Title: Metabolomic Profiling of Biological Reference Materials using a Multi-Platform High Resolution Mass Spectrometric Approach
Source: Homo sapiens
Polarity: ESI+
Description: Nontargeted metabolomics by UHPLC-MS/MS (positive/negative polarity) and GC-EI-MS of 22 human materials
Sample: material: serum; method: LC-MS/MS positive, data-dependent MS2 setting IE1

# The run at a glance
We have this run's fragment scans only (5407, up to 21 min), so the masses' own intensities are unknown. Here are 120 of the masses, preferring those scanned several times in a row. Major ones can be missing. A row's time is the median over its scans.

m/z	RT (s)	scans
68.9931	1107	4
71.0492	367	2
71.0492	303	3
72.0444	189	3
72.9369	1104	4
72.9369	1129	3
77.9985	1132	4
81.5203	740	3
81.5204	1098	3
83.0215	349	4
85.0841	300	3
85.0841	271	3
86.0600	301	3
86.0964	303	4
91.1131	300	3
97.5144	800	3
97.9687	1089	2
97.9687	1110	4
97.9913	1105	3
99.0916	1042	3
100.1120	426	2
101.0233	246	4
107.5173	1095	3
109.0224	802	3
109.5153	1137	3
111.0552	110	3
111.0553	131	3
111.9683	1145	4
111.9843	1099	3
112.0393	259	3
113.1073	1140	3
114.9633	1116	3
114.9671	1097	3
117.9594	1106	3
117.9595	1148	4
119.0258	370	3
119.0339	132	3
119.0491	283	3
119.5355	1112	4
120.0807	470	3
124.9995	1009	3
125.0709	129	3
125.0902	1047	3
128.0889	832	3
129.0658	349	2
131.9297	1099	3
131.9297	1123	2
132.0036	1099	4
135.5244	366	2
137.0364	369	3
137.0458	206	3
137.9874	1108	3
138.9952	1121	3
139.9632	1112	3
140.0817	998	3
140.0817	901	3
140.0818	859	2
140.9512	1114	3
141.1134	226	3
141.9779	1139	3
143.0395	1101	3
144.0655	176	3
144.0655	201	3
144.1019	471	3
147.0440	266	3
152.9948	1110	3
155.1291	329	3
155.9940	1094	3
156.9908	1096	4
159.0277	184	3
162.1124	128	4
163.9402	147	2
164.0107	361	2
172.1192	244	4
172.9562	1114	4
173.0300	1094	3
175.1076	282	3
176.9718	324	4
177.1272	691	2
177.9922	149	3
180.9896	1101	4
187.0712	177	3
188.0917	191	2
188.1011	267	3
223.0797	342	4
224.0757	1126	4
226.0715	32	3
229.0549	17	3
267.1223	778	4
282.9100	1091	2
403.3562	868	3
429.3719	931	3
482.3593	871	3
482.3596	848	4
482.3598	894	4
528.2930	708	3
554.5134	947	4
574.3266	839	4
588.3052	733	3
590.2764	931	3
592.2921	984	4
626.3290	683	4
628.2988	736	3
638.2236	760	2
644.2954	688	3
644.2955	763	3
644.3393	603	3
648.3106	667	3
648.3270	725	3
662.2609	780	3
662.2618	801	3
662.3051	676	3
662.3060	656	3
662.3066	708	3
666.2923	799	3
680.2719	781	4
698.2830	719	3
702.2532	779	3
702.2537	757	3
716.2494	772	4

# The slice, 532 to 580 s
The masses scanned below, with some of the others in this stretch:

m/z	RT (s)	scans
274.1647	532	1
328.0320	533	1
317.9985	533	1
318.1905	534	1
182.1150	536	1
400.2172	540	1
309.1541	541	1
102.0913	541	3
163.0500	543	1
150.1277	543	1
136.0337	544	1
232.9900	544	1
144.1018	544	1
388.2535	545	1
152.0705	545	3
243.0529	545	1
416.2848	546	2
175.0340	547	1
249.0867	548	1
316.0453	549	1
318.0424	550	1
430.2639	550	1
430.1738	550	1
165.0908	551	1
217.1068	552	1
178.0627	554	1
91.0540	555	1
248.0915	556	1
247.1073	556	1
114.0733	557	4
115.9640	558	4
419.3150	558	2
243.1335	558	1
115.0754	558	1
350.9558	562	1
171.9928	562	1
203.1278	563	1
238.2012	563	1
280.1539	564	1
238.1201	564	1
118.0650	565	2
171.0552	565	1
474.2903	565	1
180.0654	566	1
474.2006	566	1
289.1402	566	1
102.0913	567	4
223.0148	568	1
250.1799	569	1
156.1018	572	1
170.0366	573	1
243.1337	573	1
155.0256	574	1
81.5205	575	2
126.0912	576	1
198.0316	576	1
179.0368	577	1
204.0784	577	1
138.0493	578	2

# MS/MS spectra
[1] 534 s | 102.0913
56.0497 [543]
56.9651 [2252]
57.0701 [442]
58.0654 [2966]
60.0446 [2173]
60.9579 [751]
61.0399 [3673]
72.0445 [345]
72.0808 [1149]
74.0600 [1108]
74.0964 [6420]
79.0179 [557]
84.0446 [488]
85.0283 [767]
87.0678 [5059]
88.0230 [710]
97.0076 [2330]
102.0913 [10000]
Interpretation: The ion is C5H12NO+. Confidence 0.98.
Peak assignments:
56.0497 C3H6N+ (C2H6O lost)
57.0701 C4H9+ (CH3NO lost)
58.0654 C3H8N+ (C2H4O lost)
60.0446 C2H6NO+ (C3H6 lost)
72.0445 C3H6NO+ (C2H6 lost)
72.0808 C4H10N+ (CH2O lost)
74.0600 C3H8NO+ (C2H4 lost)
74.0964 C4H12N+ (CO lost)
102.0913 C5H12NO+ (precursor)

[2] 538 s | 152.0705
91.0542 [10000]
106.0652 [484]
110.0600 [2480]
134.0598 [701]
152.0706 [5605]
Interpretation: C8H10NO2+; most likely C8H9NO2 as [M+H]+. No structure assigned. Confidence 0.82.
Peak assignments:
91.0542 C7H7+ (CH3NO2 lost)
106.0652 C7H8N+ (CH2O2 lost)
110.0600 C6H8NO+ (C2H2O lost)
134.0598 C8H8NO+ (H2O lost)
152.0706 C8H10NO2+ (precursor)
Possible structures for C8H9NO2 [M+H]+ (probability):
N-hydroxy-2-phenylacetamide, O=C(Cc1ccccc1)NO (12%)
Benzyl carbamate, NC(=O)OCc1ccccc1 (3%)
not listed (85%)

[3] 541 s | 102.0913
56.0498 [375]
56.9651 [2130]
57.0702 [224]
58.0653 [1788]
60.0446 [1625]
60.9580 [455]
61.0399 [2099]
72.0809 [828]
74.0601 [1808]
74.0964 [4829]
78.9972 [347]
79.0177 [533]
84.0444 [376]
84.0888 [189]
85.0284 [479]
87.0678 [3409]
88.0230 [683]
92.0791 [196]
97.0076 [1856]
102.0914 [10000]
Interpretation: The ion is C5H12NO+. Confidence 0.98.
Peak assignments:
56.0498 C3H6N+ (C2H6O lost)
57.0702 C4H9+ (CH3NO lost)
58.0653 C3H8N+ (C2H4O lost)
60.0446 C2H6NO+ (C3H6 lost)
72.0809 C4H10N+ (CH2O lost)
74.0601 C3H8NO+ (C2H4 lost)
74.0964 C4H12N+ (CO lost)
102.0914 C5H12NO+ (precursor)

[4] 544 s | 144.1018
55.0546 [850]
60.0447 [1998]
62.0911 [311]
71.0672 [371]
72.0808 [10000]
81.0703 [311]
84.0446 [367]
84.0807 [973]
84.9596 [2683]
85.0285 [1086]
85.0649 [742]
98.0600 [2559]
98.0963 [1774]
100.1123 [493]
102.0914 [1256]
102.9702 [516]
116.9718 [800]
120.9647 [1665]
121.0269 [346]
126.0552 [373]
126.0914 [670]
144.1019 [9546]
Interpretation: The ion is C7H14NO2+. Confidence 0.99.
Peak assignments:
55.0546 C4H7+ (C3H7NO2 lost)
60.0447 C2H6NO+ (C5H8O lost)
72.0808 C4H10N+ (C3H4O2 lost)
84.0807 C5H10N+ (C2H4O2 lost)
85.0285 C4H5O2+ (C3H9N lost)
85.0649 C5H9O+ (C2H5NO lost)
98.0600 C5H8NO+ (C2H6O lost)
98.0963 C6H12N+ (CH2O2 lost)
100.1123 C6H14N+ (CO2 lost)
102.0914 C5H12NO+ (C2H2O lost)
126.0914 C7H12NO+ (H2O lost)
144.1019 C7H14NO2+ (precursor)

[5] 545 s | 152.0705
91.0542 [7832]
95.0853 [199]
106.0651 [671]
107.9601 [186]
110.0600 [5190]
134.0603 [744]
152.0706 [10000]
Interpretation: The ion is C8H10NO2+. Confidence 1.00.
Peak assignments:
91.0542 C7H7+ (CH3NO2 lost)
106.0651 C7H8N+ (CH2O2 lost)
110.0600 C6H8NO+ (C2H2O lost)
134.0603 C8H8NO+ (H2O lost)
152.0706 C8H10NO2+ (precursor)

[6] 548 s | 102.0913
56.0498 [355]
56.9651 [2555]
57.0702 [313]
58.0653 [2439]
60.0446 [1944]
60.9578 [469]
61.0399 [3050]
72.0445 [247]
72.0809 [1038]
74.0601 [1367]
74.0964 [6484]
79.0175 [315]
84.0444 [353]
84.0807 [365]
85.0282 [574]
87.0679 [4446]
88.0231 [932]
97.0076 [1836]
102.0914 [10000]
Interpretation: The ion is C5H12NO+. Confidence 0.98.
Peak assignments:
56.0498 C3H6N+ (C2H6O lost)
57.0702 C4H9+ (CH3NO lost)
58.0653 C3H8N+ (C2H4O lost)
60.0446 C2H6NO+ (C3H6 lost)
72.0809 C4H10N+ (CH2O lost)
74.0601 C3H8NO+ (C2H4 lost)
74.0964 C4H12N+ (CO lost)
84.0807 C5H10N+ (H2O lost)
102.0914 C5H12NO+ (precursor)

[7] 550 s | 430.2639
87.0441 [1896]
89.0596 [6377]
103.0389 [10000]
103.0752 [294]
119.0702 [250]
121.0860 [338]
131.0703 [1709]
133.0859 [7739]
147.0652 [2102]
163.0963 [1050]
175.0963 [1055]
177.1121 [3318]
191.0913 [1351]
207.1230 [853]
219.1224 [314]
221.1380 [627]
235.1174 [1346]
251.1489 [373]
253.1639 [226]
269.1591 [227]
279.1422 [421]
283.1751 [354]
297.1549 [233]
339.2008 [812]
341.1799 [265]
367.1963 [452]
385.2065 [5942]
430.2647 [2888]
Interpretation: [M+NH4]+ of C18H36O10; best candidate, uncertain: CCOC(=O)COCCOCCOCCOCCOCCOCCOCCO. Confidence 0.67.
Peak assignments:
87.0441 C4H7O2+
89.0596 C4H9O2+
103.0389 C4H7O3+
131.0703 C6H11O3+
133.0859 C6H13O3+
147.0652 C6H11O4+
163.0963 C7H15O4+
175.0963 C8H15O4+
177.1121 C8H17O4+
191.0913 C8H15O5+
207.1230 C9H19O5+
221.1380 C10H21O5+
235.1174 C10H19O6+
339.2008 C15H31O8+ (C3H9NO2 lost)
367.1963 C16H31O9+
385.2065 C16H33O10+ (C2H7N lost)
430.2647 C18H40NO10+ (precursor)
Possible structures for C18H36O10 [M+NH4]+ (probability):
CCOC(=O)COCCOCCOCCOCCOCCOCCOCCO (67%)
COC(=O)CCOCCOCCOCCOCCOCCOCCOCCO (5%)
not listed (28%)

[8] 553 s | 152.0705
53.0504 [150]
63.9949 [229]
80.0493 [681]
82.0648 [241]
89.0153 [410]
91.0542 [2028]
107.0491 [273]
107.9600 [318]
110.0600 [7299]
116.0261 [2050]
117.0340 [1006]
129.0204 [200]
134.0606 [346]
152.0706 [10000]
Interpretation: The ion is C8H10NO2+. Confidence 1.00.
Peak assignments:
80.0493 C5H6N+ (C3H4O2 lost)
91.0542 C7H7+ (CH3NO2 lost)
110.0600 C6H8NO+ (C2H2O lost)
117.0340 C8H5O+ (H2O + NH3 lost)
134.0606 C8H8NO+ (H2O lost)
152.0706 C8H10NO2+ (precursor)

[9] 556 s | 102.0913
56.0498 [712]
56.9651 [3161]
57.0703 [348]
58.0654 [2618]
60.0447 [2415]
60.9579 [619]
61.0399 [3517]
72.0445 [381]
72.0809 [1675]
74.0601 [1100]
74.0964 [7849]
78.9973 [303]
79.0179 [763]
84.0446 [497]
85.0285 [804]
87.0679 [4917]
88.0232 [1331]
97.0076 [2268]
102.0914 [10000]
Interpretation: The ion is C5H12NO+. Confidence 0.98.
Peak assignments:
56.0498 C3H6N+ (C2H6O lost)
57.0703 C4H9+ (CH3NO lost)
58.0654 C3H8N+ (C2H4O lost)
60.0447 C2H6NO+ (C3H6 lost)
72.0445 C3H6NO+ (C2H6 lost)
72.0809 C4H10N+ (CH2O lost)
74.0601 C3H8NO+ (C2H4 lost)
74.0964 C4H12N+ (CO lost)
102.0914 C5H12NO+ (precursor)

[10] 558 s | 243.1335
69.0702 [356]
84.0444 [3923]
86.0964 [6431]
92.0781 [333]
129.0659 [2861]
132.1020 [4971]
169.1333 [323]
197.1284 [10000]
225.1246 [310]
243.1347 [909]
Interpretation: C11H19N2O4+; most likely C11H18N2O4 as [M+H]+. No structure assigned. Confidence 0.84.
Peak assignments:
84.0444 C4H6NO+
86.0964 C5H12N+
129.0659 C5H9N2O2+
132.1020 C6H14NO2+
197.1284 C10H17N2O2+ (CH2O2 lost)
243.1347 C11H19N2O4+ (precursor)
Possible structures for C11H18N2O4 [M+H]+ (probability):
3-(5-butan-2-yl-3,6-dioxopiperazin-2-yl)propanoic acid, CCC(C)C1NC(=O)C(CCC(=O)O)NC1=O (6%)
PyroglutamylIsoleucine, CCC(C)C(NC(=O)C1CCC(=O)N1)C(=O)O (6%)
Pyroglutamylleucine, CC(C)CC(NC(=O)C1CCC(=O)N1)C(=O)O (5%)
not listed (83%)

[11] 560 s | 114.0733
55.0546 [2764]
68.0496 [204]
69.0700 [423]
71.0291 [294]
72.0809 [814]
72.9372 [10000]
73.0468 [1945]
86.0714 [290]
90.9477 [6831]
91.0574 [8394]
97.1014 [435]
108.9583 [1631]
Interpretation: No confident match or formula.

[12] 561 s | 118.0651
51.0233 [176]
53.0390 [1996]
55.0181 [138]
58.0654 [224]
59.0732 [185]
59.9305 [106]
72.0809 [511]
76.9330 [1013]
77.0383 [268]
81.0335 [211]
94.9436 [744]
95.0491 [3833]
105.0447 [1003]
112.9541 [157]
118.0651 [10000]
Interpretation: The ion is C8H8N+.

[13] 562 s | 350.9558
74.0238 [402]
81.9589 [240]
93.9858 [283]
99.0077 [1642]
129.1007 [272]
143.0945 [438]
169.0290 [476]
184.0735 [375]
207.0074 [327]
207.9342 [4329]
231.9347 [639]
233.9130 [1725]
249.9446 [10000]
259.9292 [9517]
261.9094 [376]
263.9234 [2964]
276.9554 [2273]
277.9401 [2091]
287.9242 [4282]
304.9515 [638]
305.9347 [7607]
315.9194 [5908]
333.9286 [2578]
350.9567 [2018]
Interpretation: Likely inorganic or metal-containing ion. Confidence 0.80.

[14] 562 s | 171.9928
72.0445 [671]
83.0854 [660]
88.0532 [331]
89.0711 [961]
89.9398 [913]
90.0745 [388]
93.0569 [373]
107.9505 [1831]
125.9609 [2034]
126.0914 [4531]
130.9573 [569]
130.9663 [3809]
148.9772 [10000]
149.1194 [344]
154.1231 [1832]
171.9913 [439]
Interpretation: Reads as iron adduct ion (FeC4H8N2O2+). Confidence 0.90.

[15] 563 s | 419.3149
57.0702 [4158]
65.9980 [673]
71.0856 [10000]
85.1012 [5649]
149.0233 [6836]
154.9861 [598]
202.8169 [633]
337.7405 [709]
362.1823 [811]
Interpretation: C26H43O4+; most likely C26H42O4 as [M+H]+. No structure assigned. Confidence 0.96.
Peak assignments:
57.0702 C4H9+
71.0856 C5H11+
85.1012 C6H13+
149.0233 C8H5O3+

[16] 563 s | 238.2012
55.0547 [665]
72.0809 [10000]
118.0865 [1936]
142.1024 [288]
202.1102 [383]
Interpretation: No annotation.

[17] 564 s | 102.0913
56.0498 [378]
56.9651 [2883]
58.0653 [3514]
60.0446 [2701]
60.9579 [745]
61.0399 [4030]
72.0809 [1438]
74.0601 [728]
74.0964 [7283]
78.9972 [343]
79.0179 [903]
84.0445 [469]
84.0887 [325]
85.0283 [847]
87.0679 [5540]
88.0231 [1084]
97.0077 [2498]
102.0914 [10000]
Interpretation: The ion is C5H12NO+. Confidence 0.98.
Peak assignments:
56.0498 C3H6N+ (C2H6O lost)
58.0653 C3H8N+ (C2H4O lost)
60.0446 C2H6NO+ (C3H6 lost)
72.0809 C4H10N+ (CH2O lost)
74.0601 C3H8NO+ (C2H4 lost)
74.0964 C4H12N+ (CO lost)
102.0914 C5H12NO+ (precursor)

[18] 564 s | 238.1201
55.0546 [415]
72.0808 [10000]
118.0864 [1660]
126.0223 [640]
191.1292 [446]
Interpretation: Small ions: 118.0864 C5H12NO2+, 72.0808 C4H10N+. Candidate ion formulas, none certain: C9H21NO4P+ 0.33.

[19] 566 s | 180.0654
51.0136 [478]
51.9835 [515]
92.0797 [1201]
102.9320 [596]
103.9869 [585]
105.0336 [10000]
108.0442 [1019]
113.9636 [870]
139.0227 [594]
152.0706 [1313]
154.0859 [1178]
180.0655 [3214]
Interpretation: Likely Hippuric acid, O=C(O)CNC(=O)c1ccccc1 (C9H9NO3, [M+H]+). This scan alone may not settle the call. Confidence 0.85.
Peak assignments:
105.0336 C7H5O+ benzoyl
108.0442 C6H6NO+ (C3H4O2 lost)
152.0706 C8H10NO2+ (CO lost)
180.0655 C9H10NO3+ (precursor)
Possible structures for C9H9NO3 [M+H]+ (probability):
Hippuric acid, O=C(O)CNC(=O)c1ccccc1 (85%)
not listed (15%)

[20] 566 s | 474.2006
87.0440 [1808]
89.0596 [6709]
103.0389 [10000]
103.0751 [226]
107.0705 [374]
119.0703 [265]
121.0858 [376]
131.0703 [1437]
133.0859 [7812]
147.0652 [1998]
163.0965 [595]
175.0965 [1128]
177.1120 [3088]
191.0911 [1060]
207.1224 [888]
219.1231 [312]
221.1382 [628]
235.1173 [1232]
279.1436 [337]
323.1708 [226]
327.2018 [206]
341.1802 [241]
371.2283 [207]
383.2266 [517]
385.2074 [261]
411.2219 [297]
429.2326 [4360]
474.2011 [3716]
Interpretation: Small ions: 163.0965 C7H15O4+, 147.0652 C6H11O4+, 133.0859 C6H13O3+, 131.0703 C6H11O3+, 103.0389 C4H7O3+, 89.0596 C4H9O2+, 87.0440 C4H7O2+. Commonly read as 133.0859 (polyethylene glycol unit), 89.0596 (polyethylene glycol unit), though other structures fit.

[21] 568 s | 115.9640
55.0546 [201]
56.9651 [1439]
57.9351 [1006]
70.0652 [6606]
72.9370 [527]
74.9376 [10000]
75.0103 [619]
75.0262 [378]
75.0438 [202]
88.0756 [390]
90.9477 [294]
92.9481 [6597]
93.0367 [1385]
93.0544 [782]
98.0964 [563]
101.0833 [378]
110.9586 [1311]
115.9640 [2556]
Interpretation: Reads as nickel adduct ion (NiC2H4NO+). Confidence 0.82.

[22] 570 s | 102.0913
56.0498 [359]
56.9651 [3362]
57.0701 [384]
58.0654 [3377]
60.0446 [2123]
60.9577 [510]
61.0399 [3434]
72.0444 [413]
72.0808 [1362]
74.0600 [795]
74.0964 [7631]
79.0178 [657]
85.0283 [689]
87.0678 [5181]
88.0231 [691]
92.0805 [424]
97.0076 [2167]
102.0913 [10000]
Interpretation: The ion is C5H12NO+. Confidence 0.98.
Peak assignments:
56.0498 C3H6N+ (C2H6O lost)
57.0701 C4H9+ (CH3NO lost)
58.0654 C3H8N+ (C2H4O lost)
60.0446 C2H6NO+ (C3H6 lost)
72.0444 C3H6NO+ (C2H6 lost)
72.0808 C4H10N+ (CH2O lost)
74.0600 C3H8NO+ (C2H4 lost)
74.0964 C4H12N+ (CO lost)
102.0913 C5H12NO+ (precursor)

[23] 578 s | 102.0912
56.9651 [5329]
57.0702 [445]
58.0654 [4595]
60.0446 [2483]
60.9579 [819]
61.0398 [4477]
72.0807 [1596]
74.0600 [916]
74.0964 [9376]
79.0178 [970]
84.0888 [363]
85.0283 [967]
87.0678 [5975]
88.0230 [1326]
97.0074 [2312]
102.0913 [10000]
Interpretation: The ion is C5H12NO+. Confidence 0.98.
Peak assignments:
57.0702 C4H9+ (CH3NO lost)
58.0654 C3H8N+ (C2H4O lost)
60.0446 C2H6NO+ (C3H6 lost)
72.0807 C4H10N+ (CH2O lost)
74.0600 C3H8NO+ (C2H4 lost)
74.0964 C4H12N+ (CO lost)
102.0913 C5H12NO+ (precursor)

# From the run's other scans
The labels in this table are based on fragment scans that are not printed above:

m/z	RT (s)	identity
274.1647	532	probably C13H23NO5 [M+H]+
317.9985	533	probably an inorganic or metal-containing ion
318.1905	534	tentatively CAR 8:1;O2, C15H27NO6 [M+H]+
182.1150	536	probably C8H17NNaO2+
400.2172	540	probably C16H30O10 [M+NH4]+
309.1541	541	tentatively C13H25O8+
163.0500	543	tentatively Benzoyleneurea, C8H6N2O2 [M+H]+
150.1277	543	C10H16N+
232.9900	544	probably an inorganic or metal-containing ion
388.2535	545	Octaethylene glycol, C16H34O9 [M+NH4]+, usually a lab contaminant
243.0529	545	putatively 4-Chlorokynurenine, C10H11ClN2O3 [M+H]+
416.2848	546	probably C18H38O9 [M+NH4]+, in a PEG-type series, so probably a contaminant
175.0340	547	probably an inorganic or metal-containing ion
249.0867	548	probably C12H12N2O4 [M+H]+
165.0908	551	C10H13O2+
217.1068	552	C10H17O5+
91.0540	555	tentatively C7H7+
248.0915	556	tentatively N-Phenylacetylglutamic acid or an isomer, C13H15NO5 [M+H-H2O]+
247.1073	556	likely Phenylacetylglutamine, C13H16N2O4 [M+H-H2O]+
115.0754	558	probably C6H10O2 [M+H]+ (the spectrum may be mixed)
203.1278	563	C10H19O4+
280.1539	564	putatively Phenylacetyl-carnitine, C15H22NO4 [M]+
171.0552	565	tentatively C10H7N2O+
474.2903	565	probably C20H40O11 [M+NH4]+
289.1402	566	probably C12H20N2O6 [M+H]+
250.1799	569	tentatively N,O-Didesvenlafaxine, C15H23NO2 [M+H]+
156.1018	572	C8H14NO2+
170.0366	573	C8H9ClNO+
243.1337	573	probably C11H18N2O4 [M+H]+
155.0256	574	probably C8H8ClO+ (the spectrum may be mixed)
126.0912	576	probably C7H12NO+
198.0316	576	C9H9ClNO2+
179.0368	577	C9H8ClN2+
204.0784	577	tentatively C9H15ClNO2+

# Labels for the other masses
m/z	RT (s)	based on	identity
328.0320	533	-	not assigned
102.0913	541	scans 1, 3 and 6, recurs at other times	C5H12NO+ (perhaps background, or a peak's tail)
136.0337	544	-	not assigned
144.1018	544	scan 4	C7H14NO2+
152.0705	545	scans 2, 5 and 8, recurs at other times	probably C8H9NO2 [M+H]+ (perhaps background, or a peak's tail)
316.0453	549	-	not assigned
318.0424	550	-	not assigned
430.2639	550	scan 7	tentatively CCOC(=O)COCCOCCOCCOCCOCCOCCOCCO, C18H36O10 [M+NH4]+, usually a lab contaminant
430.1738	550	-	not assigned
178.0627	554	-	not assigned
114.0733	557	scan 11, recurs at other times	not assigned (perhaps background, or a peak's tail)
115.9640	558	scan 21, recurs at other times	probably a nickel adduct ion (perhaps background, or a peak's tail)
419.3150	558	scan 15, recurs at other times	probably C26H42O4 [M+H]+ (perhaps background, or a peak's tail)
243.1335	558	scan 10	probably C11H18N2O4 [M+H]+
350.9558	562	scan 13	probably an inorganic or metal-containing ion
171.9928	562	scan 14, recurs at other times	probably an iron adduct ion (perhaps background, or a peak's tail)
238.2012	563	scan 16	not assigned
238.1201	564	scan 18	not assigned
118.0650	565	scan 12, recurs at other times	probably C8H8N+ (perhaps background, or a peak's tail)
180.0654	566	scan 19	likely Hippuric acid, C9H9NO3 [M+H]+
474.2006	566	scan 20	not assigned
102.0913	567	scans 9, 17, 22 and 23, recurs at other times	C5H12NO+ (perhaps background, or a peak's tail)
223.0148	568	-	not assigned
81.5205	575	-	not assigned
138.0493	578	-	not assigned